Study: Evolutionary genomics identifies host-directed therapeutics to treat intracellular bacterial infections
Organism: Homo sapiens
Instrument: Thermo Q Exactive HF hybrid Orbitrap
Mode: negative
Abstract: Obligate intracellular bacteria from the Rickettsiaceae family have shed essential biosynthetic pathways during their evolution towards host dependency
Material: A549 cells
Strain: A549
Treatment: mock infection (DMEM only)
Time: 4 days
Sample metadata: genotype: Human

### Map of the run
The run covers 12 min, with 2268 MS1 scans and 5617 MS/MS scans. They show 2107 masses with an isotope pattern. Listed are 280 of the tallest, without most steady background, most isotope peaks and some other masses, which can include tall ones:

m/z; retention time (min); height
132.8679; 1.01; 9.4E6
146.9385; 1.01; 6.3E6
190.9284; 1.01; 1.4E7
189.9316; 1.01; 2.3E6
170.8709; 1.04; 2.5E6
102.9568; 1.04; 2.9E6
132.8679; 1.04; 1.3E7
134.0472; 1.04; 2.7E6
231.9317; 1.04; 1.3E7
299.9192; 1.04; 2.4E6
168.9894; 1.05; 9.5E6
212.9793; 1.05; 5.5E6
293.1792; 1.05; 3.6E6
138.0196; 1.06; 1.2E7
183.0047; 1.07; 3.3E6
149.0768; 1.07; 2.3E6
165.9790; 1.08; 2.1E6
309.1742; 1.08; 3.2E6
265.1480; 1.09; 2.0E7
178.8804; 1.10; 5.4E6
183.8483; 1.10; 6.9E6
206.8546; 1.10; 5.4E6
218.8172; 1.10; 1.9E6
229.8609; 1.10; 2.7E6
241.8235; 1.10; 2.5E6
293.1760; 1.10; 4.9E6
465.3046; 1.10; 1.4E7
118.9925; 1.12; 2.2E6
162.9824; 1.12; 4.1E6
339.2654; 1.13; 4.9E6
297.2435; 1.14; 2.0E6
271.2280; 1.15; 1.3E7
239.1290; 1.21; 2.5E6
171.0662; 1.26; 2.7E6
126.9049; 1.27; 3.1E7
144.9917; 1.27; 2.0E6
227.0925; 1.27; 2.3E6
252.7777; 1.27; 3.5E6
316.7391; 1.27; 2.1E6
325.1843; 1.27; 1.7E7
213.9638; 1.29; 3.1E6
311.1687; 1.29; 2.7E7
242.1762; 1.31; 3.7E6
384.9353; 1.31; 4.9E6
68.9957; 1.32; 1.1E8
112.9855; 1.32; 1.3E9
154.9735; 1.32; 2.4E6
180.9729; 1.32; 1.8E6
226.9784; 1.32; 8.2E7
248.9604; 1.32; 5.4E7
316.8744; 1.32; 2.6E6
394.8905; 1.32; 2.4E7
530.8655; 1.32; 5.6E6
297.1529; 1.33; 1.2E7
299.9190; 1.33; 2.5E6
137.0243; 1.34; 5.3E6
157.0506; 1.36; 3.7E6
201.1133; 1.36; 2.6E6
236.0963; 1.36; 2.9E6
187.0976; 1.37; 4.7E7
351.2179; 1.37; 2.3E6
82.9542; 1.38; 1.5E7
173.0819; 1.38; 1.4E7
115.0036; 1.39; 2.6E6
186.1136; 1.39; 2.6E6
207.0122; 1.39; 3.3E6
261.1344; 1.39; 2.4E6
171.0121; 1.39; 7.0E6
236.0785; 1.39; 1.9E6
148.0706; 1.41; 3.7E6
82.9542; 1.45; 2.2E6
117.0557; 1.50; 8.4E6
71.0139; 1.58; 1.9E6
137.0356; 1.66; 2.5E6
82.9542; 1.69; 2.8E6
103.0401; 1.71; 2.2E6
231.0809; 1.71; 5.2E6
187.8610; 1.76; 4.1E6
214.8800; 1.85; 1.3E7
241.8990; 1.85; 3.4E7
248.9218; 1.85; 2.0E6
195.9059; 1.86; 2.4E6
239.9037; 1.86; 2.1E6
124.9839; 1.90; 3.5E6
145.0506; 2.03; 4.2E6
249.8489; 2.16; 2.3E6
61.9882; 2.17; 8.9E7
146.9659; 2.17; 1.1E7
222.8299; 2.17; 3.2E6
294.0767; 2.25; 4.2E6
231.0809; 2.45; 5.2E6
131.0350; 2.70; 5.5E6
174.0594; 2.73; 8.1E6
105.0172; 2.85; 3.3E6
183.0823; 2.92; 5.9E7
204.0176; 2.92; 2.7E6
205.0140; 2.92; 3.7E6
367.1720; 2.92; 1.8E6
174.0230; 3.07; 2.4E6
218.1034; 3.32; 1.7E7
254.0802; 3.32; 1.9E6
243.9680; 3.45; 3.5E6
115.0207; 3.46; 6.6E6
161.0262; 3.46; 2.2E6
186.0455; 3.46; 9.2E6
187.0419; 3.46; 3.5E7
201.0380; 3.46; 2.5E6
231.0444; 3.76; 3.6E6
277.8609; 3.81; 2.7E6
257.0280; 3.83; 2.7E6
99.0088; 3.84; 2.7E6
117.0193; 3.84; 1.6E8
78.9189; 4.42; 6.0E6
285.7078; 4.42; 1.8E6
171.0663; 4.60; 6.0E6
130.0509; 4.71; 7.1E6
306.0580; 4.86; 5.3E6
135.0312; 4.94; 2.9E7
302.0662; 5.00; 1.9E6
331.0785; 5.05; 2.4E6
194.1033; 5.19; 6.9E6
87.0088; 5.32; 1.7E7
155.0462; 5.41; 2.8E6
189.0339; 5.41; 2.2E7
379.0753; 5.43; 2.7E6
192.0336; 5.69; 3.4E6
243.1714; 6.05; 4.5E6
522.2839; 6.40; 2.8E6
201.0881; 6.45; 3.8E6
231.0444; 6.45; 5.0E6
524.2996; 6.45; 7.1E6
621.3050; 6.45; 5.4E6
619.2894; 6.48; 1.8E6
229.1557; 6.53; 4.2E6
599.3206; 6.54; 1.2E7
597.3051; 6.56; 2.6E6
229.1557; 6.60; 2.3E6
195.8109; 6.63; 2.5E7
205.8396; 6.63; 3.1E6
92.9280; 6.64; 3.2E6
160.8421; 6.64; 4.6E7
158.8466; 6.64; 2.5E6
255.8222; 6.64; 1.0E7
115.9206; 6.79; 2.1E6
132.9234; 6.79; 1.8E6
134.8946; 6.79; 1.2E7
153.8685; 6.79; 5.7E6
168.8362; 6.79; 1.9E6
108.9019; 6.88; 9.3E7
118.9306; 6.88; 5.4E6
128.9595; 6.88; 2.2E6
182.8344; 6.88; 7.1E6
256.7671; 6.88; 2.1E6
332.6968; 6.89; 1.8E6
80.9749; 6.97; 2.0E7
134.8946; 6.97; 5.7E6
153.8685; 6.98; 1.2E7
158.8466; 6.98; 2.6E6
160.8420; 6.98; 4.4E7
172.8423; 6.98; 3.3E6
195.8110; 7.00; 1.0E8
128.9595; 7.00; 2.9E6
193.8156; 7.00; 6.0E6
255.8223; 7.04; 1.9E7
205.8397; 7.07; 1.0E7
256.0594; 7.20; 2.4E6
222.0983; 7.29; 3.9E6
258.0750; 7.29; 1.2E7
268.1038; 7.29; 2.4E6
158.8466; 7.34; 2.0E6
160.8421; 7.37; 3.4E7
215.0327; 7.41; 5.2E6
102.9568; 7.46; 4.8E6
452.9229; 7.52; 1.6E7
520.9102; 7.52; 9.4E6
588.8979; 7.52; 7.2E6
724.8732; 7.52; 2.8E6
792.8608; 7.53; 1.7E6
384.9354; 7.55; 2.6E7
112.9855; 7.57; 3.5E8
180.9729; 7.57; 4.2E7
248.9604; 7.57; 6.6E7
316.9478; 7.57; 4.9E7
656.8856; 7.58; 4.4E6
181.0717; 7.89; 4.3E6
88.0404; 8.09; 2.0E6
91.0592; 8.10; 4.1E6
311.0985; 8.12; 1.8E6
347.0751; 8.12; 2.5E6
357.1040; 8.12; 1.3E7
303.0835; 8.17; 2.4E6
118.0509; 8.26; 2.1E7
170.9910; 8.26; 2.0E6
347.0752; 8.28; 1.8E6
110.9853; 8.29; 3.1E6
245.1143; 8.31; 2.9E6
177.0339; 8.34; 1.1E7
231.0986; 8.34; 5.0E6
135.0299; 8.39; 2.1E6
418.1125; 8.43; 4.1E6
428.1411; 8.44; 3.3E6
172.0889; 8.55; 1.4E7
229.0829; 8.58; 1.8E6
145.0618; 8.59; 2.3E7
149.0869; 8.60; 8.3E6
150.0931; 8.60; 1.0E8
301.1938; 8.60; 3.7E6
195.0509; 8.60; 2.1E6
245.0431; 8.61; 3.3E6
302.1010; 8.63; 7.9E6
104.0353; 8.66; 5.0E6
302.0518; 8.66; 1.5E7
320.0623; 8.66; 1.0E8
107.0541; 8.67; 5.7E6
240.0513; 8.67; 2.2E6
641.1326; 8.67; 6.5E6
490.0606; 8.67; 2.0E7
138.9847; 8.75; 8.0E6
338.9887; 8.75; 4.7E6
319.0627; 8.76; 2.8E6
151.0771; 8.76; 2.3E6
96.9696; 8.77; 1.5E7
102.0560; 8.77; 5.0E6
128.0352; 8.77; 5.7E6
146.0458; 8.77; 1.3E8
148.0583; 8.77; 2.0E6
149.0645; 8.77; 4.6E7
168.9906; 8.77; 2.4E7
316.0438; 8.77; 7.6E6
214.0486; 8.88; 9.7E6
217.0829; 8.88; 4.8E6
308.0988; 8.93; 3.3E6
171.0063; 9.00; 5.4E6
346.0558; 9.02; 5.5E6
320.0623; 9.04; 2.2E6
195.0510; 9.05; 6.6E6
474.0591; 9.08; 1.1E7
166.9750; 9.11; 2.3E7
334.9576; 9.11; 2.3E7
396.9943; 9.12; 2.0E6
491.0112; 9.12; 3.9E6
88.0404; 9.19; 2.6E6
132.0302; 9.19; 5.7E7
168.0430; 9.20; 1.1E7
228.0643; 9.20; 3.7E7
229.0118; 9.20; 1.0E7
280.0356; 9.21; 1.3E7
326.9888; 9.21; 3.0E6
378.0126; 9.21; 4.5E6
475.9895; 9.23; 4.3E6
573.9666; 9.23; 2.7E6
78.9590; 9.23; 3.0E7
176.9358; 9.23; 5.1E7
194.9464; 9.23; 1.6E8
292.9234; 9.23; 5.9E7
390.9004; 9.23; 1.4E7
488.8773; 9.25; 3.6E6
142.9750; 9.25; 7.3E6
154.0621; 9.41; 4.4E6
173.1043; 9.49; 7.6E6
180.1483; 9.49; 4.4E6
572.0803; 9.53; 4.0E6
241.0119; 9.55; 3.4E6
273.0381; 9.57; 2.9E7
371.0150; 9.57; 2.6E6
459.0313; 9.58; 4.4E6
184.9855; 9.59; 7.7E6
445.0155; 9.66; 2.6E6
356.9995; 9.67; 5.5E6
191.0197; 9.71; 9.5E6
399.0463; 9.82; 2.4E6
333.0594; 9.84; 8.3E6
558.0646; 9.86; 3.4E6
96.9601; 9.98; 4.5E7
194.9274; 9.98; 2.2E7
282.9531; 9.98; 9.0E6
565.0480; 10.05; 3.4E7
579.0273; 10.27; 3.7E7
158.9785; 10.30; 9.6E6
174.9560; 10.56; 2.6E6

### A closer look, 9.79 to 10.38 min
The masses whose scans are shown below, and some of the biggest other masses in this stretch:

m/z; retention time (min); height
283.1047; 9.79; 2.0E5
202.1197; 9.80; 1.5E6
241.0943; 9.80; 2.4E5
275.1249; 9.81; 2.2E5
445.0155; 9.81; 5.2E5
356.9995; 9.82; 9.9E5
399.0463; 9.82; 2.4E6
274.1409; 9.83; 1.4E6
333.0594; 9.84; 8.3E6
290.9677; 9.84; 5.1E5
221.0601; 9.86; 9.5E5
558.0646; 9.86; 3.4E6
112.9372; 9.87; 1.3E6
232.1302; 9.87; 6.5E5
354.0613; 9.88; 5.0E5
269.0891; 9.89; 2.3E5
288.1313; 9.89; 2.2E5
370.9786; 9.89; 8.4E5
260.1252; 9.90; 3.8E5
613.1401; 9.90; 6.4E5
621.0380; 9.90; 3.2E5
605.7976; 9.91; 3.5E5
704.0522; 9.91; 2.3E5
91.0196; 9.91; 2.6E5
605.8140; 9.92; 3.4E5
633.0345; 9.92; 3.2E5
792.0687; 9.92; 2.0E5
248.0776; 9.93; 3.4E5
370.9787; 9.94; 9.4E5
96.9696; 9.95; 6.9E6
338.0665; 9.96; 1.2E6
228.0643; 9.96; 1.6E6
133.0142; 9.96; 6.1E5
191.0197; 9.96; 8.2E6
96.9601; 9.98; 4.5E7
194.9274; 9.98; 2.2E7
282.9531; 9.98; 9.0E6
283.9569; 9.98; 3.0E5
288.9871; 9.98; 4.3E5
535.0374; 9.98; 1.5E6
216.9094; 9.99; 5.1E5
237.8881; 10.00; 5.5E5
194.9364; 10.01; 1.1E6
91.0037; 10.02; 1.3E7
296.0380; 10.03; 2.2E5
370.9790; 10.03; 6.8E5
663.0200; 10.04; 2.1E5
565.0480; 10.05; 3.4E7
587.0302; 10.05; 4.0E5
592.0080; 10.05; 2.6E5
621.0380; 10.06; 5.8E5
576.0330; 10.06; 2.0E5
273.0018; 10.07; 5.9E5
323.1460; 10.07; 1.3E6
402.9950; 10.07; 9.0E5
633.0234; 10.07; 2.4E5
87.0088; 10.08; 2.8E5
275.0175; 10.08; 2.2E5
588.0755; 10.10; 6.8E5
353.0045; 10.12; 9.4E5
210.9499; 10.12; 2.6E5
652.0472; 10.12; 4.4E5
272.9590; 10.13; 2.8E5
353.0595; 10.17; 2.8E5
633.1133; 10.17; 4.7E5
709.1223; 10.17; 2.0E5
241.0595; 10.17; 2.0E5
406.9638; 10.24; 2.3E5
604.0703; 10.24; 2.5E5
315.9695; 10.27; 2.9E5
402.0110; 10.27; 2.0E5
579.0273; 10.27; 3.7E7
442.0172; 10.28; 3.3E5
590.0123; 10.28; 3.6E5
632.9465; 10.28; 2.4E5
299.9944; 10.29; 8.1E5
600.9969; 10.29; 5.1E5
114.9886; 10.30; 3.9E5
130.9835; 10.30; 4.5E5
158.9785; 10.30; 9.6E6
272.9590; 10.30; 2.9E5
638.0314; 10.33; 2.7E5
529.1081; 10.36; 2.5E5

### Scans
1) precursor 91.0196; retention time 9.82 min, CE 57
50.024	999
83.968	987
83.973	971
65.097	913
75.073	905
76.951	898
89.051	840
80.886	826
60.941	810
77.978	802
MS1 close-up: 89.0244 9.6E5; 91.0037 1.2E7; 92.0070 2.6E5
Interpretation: Reads as inorganic or metal-containing ion. The spectrum may be mixed.

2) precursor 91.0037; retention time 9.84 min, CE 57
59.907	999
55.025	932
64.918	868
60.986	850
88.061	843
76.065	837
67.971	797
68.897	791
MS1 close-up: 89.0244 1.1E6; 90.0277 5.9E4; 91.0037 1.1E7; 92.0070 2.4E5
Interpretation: Tentative composition C2H3O4-. Much of the strong signal is not assigned to this ion.

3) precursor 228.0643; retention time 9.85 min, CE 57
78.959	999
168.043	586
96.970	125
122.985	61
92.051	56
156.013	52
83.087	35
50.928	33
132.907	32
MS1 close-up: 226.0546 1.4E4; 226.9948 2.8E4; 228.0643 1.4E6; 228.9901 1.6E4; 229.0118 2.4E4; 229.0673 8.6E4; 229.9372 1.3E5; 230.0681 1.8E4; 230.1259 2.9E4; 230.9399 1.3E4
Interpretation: Composition C6H15NO6P-; not identified further.
Fragment ions:
m/z 168.043 C4H11NO4P- (C2H4O2 lost)
m/z 122.985 C2H4O4P-
m/z 96.970 H2O4P-
m/z 92.051 C6H6N-
m/z 78.959 O3P-

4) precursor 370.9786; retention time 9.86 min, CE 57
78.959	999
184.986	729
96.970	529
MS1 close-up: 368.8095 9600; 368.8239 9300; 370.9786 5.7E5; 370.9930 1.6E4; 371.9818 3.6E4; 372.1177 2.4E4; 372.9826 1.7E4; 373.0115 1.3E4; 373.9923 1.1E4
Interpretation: Composition C6H13O14P2-; not identified further.
Fragment ions:
m/z 184.986 C3H6O7P-
m/z 96.970 H2O4P-
m/z 78.959 O3P-

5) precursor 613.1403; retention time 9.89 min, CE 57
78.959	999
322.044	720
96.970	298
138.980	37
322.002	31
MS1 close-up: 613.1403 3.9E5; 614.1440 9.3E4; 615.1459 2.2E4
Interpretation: Likely CMP-N-acetyl-beta-neuraminate, CC(=O)NC1C(O)CC(OP(=O)(O)OCC2OC(n3ccc(N)nc3=O)C(O)C2O)(C(=O)O)OC1C(O)C(O)CO (C20H31N4O16P, [M-H]-). Class: Pyrimidine nucleotides.
Candidates for C20H31N4O16P [M-H]-, with the chance of each:
CMP-N-acetyl-beta-neuraminate, CC(=O)NC1C(O)CC(OP(=O)(O)OCC2OC(n3ccc(N)nc3=O)C(O)C2O)(C(=O)O)OC1C(O)C(O)CO: 0.76
something else: 0.24
Fragment ions:
m/z 322.044 C9H13N3O8P- from *OP(=O)(O)OCC1OC(n2ccc(N)nc2=O)C(O)C1O
m/z 96.970 H2O4P- dihydrogen phosphate
m/z 78.959 O3P- metaphosphate

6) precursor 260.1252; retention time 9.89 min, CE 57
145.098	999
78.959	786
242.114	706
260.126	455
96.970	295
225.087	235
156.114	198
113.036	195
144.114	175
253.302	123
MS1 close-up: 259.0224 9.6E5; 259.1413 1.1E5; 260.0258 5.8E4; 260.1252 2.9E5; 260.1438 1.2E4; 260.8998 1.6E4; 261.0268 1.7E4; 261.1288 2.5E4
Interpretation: Likely Alpha-Aspartyl-lysine, NCCCCC(NC(=O)C(N)CC(=O)O)C(=O)O or a close isomer (C10H19N3O5, [M-H]-). Class: Carboxylic acids and derivatives.
Fragment ions:
m/z 260.126 precursor
m/z 242.114 C10H16N3O4- (H2O lost)
m/z 225.087 C10H13N2O4- (H2O + NH3 lost)
m/z 156.114 C7H14N3O-
m/z 145.098 C6H13N2O2-
m/z 144.114 C6H14N3O-
m/z 113.036 C4H5N2O2-

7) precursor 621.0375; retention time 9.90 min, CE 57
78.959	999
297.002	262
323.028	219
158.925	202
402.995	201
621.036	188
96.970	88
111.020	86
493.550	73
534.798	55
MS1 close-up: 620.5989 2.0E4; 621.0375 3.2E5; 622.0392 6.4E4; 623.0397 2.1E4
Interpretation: Composition C17H23N2O19P2-; not identified further. Class: Pyrimidine nucleotides.
Fragment ions:
m/z 621.036 precursor
m/z 323.028 C9H12N2O9P-
m/z 297.002 C8H10O10P-
m/z 111.020 C4H3N2O2-
m/z 96.970 H2O4P-
m/z 78.959 O3P-

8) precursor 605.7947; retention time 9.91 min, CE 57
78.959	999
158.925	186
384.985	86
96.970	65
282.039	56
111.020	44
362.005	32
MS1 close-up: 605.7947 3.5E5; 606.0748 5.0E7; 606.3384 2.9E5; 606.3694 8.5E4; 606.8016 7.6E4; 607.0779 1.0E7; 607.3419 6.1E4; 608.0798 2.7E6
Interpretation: Reads as inorganic or metal-containing ion. The spectrum may be mixed.

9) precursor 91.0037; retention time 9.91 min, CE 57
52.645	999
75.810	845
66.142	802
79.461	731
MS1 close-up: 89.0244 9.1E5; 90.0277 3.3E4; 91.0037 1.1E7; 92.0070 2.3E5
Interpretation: Tentative composition C2H3O4-. This scan alone may not settle the call. Much of the strong signal is not assigned to this ion.

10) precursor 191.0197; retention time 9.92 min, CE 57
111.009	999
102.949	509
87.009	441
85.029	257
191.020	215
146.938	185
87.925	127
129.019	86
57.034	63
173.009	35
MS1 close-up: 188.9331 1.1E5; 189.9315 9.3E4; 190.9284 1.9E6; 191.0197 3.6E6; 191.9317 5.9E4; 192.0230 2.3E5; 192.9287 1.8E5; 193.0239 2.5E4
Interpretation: C6H8O7, seen as [M-H]-. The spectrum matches Citric acid, O=C(O)CC(O)(CC(=O)O)C(=O)O (MSI level 2). Belongs to Organic acids and derivatives / Carboxylic acids and derivatives.
Fragment ions:
m/z 191.020 precursor
m/z 173.009 C6H5O6- (H2O lost)
m/z 129.019 C5H5O4- (CH2O3 lost)
m/z 111.009 C5H3O3- (CH4O4 lost)
m/z 87.009 C3H3O3-
m/z 85.029 C4H5O2-
m/z 57.034 C3H5O-

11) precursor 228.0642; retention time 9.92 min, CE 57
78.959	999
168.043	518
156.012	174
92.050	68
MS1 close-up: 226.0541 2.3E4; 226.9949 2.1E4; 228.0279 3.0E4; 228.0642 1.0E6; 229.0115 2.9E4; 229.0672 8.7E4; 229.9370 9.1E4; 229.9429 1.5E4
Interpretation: Composition C6H15NO6P-; not identified further. Class: Organic phosphoric acids and derivatives.
Fragment ions:
m/z 168.043 C4H11NO4P- (C2H4O2 lost)
m/z 92.050 C6H6N-
m/z 78.959 O3P-

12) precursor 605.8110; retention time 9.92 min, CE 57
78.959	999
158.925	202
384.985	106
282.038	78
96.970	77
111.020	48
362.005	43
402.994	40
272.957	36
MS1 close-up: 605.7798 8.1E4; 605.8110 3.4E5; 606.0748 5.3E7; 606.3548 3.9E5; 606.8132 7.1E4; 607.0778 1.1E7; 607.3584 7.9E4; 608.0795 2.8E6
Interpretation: Reads as inorganic or metal-containing ion. The spectrum may be mixed.

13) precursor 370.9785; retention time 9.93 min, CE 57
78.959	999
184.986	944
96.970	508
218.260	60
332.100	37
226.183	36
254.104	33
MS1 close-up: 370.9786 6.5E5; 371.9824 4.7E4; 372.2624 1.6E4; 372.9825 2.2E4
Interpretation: Composition C6H13O14P2-; not identified further.
Fragment ions:
m/z 184.986 C3H6O7P-
m/z 96.970 H2O4P-
m/z 78.959 O3P-

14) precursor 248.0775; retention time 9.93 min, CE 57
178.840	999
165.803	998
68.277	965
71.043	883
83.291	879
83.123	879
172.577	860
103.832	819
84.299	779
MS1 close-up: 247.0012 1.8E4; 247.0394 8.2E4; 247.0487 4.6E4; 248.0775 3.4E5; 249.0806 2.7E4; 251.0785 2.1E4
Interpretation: Tentative composition C9H14NO7-. Much of the strong signal is not assigned to this ion.

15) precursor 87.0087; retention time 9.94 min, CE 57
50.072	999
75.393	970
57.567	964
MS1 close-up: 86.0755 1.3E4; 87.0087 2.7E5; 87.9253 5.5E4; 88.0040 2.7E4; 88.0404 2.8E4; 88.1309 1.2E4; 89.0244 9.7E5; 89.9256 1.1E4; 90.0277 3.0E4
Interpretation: Tentative composition C3H3O3-. This ion alone may not settle the call. Much of the strong signal is not assigned to this ion.

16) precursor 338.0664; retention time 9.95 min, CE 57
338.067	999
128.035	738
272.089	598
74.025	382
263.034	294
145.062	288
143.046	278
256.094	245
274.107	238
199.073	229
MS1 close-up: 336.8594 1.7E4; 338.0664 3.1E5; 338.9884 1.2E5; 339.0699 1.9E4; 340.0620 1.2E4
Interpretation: Likely NC(CCC(=O)NC(CS(=O)O)C(=O)NCC(=O)O)C(=O)O or a close isomer (C10H17N3O8S, [M-H]-). Class: Carboxylic acids and derivatives.
Fragment ions:
m/z 338.067 precursor
m/z 272.089 C10H14N3O6- (H2O2S lost)
m/z 263.034 C8H11N2O6S- (C2H5NO2 lost)
m/z 256.094 C10H14N3O5- (H2O3S lost)
m/z 199.073 C8H11N2O4-
m/z 145.062 C5H9N2O3-
m/z 143.046 C5H7N2O3-
m/z 128.035 C5H6NO3-
m/z 74.025 C2H4NO2-

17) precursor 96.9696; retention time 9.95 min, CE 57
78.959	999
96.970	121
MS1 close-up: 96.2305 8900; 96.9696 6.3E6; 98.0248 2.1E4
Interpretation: Composition H2O4P-; not identified further. Possibly formed in the source.
Fragment ions:
m/z 96.970 precursor
m/z 78.959 O3P- (H2O lost)

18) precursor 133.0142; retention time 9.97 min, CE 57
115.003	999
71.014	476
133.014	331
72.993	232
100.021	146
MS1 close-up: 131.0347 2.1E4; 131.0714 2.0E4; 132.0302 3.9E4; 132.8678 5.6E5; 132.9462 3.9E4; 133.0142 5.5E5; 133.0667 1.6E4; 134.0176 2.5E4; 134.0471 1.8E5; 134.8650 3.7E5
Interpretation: Composition C4H5O5-; not identified further.
Fragment ions:
m/z 133.014 precursor
m/z 115.003 C4H3O4- (H2O lost)
m/z 72.993 C2HO3- (C2H4O2 lost)
m/z 71.014 C3H3O2- (CH2O3 lost)

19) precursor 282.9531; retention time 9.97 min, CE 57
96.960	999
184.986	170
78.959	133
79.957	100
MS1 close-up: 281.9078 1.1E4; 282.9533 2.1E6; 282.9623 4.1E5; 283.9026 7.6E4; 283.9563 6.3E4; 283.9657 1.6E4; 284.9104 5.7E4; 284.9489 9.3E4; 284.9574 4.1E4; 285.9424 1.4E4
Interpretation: Reads as inorganic or metal-containing ion.

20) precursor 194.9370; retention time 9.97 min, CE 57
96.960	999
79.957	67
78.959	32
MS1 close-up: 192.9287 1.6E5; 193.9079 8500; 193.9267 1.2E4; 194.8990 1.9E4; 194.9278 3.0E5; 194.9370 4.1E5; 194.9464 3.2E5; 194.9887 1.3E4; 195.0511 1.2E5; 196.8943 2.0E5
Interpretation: Reads as inorganic or metal-containing ion. This scan alone may not settle the call. The spectrum may be mixed.

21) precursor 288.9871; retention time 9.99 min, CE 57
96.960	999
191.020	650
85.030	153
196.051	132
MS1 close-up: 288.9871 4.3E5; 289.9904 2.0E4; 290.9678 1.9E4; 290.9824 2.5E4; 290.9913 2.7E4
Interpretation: Tentative composition C6H9O11S-.
Fragment ions:
m/z 191.020 C6H7O7- (H2O4S lost)
m/z 96.960 HO4S-
m/z 85.030 C4H5O2-

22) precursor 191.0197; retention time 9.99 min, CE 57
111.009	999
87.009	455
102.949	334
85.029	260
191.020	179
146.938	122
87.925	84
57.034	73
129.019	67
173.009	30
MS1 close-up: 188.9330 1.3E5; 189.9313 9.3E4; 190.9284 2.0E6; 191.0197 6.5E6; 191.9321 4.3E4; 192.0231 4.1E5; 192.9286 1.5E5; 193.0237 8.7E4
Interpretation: [M-H]- of Citric acid (C6H8O7); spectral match. O=C(O)CC(O)(CC(=O)O)C(=O)O. Compound class: Organic acids and derivatives / Carboxylic acids and derivatives.
Fragment ions:
m/z 191.020 precursor
m/z 173.009 C6H5O6- (H2O lost)
m/z 129.019 C5H5O4- (CH2O3 lost)
m/z 111.009 C5H3O3- (CH4O4 lost)
m/z 87.009 C3H3O3-
m/z 85.029 C4H5O2-
m/z 57.034 C3H5O-

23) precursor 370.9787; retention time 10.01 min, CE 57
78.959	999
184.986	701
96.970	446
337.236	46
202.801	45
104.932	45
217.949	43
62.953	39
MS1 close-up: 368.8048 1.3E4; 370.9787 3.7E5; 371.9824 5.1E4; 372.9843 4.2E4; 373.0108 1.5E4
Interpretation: Composition C6H13O14P2-; not identified further.
Fragment ions:
m/z 184.986 C3H6O7P-
m/z 96.970 H2O4P-
m/z 78.959 O3P-

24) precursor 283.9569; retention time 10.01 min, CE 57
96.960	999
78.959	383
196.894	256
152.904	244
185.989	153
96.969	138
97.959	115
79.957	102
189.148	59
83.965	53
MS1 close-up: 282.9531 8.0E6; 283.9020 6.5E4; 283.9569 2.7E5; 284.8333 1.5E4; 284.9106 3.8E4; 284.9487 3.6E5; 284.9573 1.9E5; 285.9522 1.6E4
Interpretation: Unknown.

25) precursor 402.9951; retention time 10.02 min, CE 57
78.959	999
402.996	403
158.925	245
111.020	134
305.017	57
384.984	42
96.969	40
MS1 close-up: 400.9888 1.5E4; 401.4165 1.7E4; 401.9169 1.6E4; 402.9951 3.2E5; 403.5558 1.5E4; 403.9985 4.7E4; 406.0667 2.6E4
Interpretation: Composition C9H13N2O12P2-; not identified further. Class: Pyrimidine nucleotides.
Fragment ions:
m/z 402.996 precursor
m/z 384.984 C9H11N2O11P2- (H2O lost)
m/z 305.017 C9H10N2O8P- (H3PO4 lost)
m/z 111.020 C4H3N2O2-
m/z 96.969 H2O4P-
m/z 78.959 O3P-

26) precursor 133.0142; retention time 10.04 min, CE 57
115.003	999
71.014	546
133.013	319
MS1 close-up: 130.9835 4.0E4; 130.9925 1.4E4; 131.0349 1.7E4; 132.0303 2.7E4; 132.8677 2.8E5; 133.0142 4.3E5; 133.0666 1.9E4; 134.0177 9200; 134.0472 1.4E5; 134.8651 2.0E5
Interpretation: Composition C4H5O5-; not identified further.
Fragment ions:
m/z 133.013 precursor
m/z 115.003 C4H3O4- (H2O lost)
m/z 71.014 C3H3O2- (CH2O3 lost)

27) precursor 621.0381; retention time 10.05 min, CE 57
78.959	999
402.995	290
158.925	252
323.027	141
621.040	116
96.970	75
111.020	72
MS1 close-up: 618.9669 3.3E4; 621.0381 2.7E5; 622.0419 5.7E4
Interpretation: C17H23N2O19P2-; most likely C17H24N2O19P2 as [M-H]-. No structure assigned. Class: Pyrimidine nucleotides.
Candidates for C17H24N2O19P2 [M-H]-, with the chance of each:
CC(=O)OC1C(C(=O)O)OC(OP(=O)(O)OP(=O)(O)OCC2OC(n3ccc(=O)[nH]c3=O)C(O)C2O)C(O)C1O (in silico): 0.07
CC(=O)OC1C(OP(=O)(O)OP(=O)(O)OCC2OC(n3ccc(=O)[nH]c3=O)C(O)C2O)OC(C(=O)O)C(O)C1O (in silico): 0.06
CC(=O)OC1C(O)C(OP(=O)(O)OP(=O)(O)OCC2OC(n3ccc(=O)[nH]c3=O)C(O)C2O)OC(C(=O)O)C1O (in silico): 0.04
something else: 0.83
Fragment ions:
m/z 621.040 precursor
m/z 111.020 C4H3N2O2-
m/z 96.970 H2O4P-
m/z 78.959 O3P-

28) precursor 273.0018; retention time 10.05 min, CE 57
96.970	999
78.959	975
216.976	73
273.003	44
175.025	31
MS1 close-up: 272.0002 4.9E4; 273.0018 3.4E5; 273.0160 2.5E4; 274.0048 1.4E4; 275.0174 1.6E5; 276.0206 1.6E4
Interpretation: C6H10O10P-; most likely C6H11O10P as [M-H]-. No structure assigned. Class: Organooxygen compounds.
Candidates for C6H11O10P [M-H]-, with the chance of each:
glucuronic acid 1-phosphate, O=C(O)C1OC(OP(=O)(O)O)C(O)C(O)C1O: 0.12
6-phospho-2-dehydro-gluconate, O=C(O)C(=O)C(O)C(O)C(O)COP(=O)(O)O: 0.10
2,3,4-trihydroxy-6-oxo-5-phosphonooxyhexanoic acid, O=CC(OP(=O)(O)O)C(O)C(O)C(O)C(=O)O: 0.06
4,5,6-trihydroxy-2-oxo-3-phosphonooxyhexanoic acid, O=C(O)C(=O)C(OP(=O)(O)O)C(O)C(O)CO: 0.04
something else: 0.68
Fragment ions:
m/z 273.003 precursor
m/z 216.976 C3H6O9P- (C3H4O lost)
m/z 96.970 H2O4P-
m/z 78.959 O3P-

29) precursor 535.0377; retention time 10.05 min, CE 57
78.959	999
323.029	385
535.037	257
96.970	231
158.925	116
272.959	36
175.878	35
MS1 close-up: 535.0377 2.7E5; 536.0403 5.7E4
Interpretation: Level 3: C14H22N2O16P2 | [M-H]- | UDP-xylose or isomer | O=c1ccn(C2OC(COP(=O)(O)OP(=O)(O)OC3OCC(O)C(O)C3O)C(O)C2O)c(=O)[nH]1. (Pyrimidine nucleotides).
Fragment ions:
m/z 535.037 precursor
m/z 323.029 C9H12N2O9P-
m/z 96.970 H2O4P-
m/z 78.959 O3P-

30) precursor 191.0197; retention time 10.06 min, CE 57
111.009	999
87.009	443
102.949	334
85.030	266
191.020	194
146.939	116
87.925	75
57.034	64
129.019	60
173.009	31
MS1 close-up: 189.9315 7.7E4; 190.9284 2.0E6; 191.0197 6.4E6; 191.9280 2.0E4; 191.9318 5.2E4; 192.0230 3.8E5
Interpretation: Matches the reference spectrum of Citric acid. Formula C6H8O7, ion [M-H]-, structure O=C(O)CC(O)(CC(=O)O)C(=O)O. (Organic acids and derivatives > Carboxylic acids and derivatives).
Fragment ions:
m/z 191.020 precursor
m/z 173.009 C6H5O6- (H2O lost)
m/z 129.019 C5H5O4- (CH2O3 lost)
m/z 111.009 C5H3O3- (CH4O4 lost)
m/z 87.009 C3H3O3-
m/z 85.030 C4H5O2-
m/z 57.034 C3H5O-

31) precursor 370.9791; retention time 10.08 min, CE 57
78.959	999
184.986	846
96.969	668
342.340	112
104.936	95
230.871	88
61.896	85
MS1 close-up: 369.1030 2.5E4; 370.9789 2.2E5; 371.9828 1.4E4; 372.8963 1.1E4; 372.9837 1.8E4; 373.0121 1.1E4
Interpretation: Composition C6H13O14P2-; not identified further.
Fragment ions:
m/z 184.986 C3H6O7P-
m/z 96.969 H2O4P-
m/z 78.959 O3P-

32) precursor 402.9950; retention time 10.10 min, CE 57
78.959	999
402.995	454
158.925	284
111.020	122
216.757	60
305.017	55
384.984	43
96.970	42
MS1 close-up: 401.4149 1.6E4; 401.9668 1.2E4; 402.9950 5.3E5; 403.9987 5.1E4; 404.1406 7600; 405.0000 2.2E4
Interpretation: Putatively Uridine 5'-diphosphate (C9H14N2O12P2, [M-H]-): O=c1ccn(C2OC(COP(=O)(O)OP(=O)(O)O)C(O)C2O)c(=O)[nH]1. Compound class: Pyrimidine nucleotides.
Fragment ions:
m/z 402.995 precursor
m/z 111.020 C4H3N2O2- from *n1ccc(=O)[nH]c1=O
m/z 96.970 H2O4P- dihydrogen phosphate
m/z 78.959 O3P- metaphosphate

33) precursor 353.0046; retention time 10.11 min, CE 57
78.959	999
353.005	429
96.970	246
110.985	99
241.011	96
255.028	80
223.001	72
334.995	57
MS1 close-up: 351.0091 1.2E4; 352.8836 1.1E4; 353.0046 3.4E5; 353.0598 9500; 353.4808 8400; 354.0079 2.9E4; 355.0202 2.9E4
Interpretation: C7H15O12P2-; most likely C7H16O12P2 as [M-H]-. No structure assigned. Class: Organooxygen compounds.
Candidates for C7H16O12P2 [M-H]-, with the chance of each:
COP(=O)(O)OC1C(O)C(O)C(O)C(O)C1OP(=O)(O)O (in silico): 0.07
COC1C(O)C(O)C(OP(=O)(O)O)C(O)C1OP(=O)(O)O: 0.06
COP(=O)(O)OC1C(O)C(O)C(OP(=O)(O)O)C(O)C1O (in silico): 0.04
COP(=O)(O)OC1C(O)C(O)C(O)C(OP(=O)(O)O)C1O (in silico): 0.03
something else: 0.80
Fragment ions:
m/z 353.005 precursor
m/z 255.028 C7H12O8P- (H3PO4 lost)
m/z 241.011 C6H10O8P-
m/z 223.001 C6H8O7P-
m/z 110.985 CH4O4P-
m/z 96.970 H2O4P-
m/z 78.959 O3P-

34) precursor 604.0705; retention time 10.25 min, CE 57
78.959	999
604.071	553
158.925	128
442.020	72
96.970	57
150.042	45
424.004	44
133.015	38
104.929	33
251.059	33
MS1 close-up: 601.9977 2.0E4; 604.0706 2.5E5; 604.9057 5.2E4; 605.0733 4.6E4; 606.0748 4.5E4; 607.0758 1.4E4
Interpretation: [M-H]- of Guanosine diphosphate mannose (C16H25N5O16P2); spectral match. N=c1nc(O)c2ncn(C3OC(COP(=O)(O)OP(=O)(O)OC4OC(CO)C(O)C(O)C4O)C(O)C3O)c2[nH]1 A positional isomer or stereoisomer could give the same spectrum. (Nucleosides, nucleotides, and analogues / Purine nucleotides).
Fragment ions:
m/z 604.071 precursor
m/z 150.042 C5H4N5O-
m/z 96.970 H2O4P-
m/z 78.959 O3P-

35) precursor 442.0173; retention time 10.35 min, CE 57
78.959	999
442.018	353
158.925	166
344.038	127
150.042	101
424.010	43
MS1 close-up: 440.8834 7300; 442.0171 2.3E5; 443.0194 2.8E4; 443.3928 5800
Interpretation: [M-H]- of Guanosine diphosphate (C10H15N5O11P2); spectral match. C1(O)C(O)C(COP(=O)(O)OP(=O)(O)O)OC1n1cnc2c(=O)nc(N)[nH]c21 Stereochemistry is not determined. Class: Nucleosides, nucleotides, and analogues > Purine nucleotides.
Fragment ions:
m/z 442.018 precursor
m/z 150.042 C5H4N5O- from *n1cnc2c(=O)nc(N)[nH]c21
m/z 78.959 O3P- metaphosphate

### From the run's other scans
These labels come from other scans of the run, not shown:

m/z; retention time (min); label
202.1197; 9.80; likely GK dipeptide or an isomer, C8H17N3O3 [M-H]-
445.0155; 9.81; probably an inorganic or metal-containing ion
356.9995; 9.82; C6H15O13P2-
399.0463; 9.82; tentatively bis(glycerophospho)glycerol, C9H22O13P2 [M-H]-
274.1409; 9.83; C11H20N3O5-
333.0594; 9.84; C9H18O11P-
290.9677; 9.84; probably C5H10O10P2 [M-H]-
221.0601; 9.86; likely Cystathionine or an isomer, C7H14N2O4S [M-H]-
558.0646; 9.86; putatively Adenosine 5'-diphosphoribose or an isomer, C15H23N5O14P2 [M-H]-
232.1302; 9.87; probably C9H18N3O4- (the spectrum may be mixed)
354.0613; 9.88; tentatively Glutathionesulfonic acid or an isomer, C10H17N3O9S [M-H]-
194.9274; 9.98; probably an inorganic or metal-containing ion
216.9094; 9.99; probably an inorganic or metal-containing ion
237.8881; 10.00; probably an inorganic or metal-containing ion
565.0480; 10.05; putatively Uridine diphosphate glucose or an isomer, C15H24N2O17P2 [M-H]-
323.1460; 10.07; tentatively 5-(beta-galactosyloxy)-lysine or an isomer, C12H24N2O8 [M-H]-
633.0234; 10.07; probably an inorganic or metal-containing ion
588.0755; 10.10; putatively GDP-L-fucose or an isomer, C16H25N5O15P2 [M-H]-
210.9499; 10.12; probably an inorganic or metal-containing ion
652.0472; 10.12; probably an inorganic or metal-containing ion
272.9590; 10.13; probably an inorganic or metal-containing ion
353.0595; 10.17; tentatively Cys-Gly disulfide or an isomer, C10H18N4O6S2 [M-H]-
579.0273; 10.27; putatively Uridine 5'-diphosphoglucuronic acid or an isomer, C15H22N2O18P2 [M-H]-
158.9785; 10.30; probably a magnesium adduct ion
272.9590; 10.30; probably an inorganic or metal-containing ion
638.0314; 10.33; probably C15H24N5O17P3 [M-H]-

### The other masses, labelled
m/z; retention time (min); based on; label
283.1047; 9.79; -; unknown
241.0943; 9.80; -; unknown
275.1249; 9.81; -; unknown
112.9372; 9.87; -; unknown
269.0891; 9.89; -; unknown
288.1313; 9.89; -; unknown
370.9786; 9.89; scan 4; C6H13O14P2-
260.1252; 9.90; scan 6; likely Alpha-Aspartyl-lysine or an isomer, C10H19N3O5 [M-H]-
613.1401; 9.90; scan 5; likely CMP-N-acetyl-beta-neuraminate, C20H31N4O16P [M-H]-
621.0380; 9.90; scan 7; C17H23N2O19P2-
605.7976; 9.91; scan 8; probably an inorganic or metal-containing ion
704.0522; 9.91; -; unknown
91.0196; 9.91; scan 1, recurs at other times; probably an inorganic or metal-containing ion (perhaps background, or a peak's tail)
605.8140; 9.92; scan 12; probably an inorganic or metal-containing ion
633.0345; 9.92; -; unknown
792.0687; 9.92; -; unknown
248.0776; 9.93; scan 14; tentatively C9H14NO7- (the spectrum may be mixed)
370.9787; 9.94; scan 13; C6H13O14P2-
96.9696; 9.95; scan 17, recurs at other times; probably H2O4P- (perhaps background, or a peak's tail)
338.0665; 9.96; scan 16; likely NC(CCC(=O)NC(CS(=O)O)C(=O)NCC(=O)O)C(=O)O or an isomer, C10H17N3O8S [M-H]-
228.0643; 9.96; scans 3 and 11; C6H15NO6P-
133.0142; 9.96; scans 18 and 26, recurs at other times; C4H5O5- (perhaps background, or a peak's tail)
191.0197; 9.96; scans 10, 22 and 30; putatively Citric acid, C6H8O7 [M-H]-
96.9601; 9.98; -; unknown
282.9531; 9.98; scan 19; probably an inorganic or metal-containing ion
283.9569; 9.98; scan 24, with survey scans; probably an isotope peak of 282.9531
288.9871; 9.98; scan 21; tentatively C6H9O11S-
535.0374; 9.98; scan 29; tentatively UDP-xylose or an isomer, C14H22N2O16P2 [M-H]-
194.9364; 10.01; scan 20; probably an inorganic or metal-containing ion
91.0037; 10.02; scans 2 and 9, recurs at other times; tentatively C2H3O4- (the spectrum may be mixed) (perhaps background, or a peak's tail)
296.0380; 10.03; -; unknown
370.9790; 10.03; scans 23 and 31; C6H13O14P2-
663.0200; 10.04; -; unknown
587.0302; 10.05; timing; probably [M+Na-2H]- of the molecule that gives 565.0480 (putatively Uridine diphosphate glucose or an isomer)
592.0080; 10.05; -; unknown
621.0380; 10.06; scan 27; probably C17H24N2O19P2 [M-H]-
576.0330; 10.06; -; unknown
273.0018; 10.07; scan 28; probably C6H11O10P [M-H]-
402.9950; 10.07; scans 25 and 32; putatively Uridine 5'-diphosphate, C9H14N2O12P2 [M-H]-
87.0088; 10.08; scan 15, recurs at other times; tentatively C3H3O3- (the spectrum may be mixed) (perhaps background, or a peak's tail)
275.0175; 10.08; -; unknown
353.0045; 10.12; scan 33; probably C7H16O12P2 [M-H]-
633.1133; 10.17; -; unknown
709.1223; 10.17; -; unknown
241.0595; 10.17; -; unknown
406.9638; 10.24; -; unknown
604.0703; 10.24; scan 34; putatively Guanosine diphosphate mannose or an isomer, C16H25N5O16P2 [M-H]-
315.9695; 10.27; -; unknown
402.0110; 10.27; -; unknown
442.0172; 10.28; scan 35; putatively Guanosine diphosphate, C10H15N5O11P2 [M-H]-
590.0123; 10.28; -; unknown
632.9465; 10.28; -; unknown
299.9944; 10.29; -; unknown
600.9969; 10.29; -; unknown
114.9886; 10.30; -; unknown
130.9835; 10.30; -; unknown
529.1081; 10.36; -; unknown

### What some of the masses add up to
- At 10.05 min, 2 masses probably come from one molecule, putatively Uridine diphosphate glucose or an isomer (C15H24N2O17P2): 565.0480 [M-H]- and 587.0302 [M+Na-2H]-.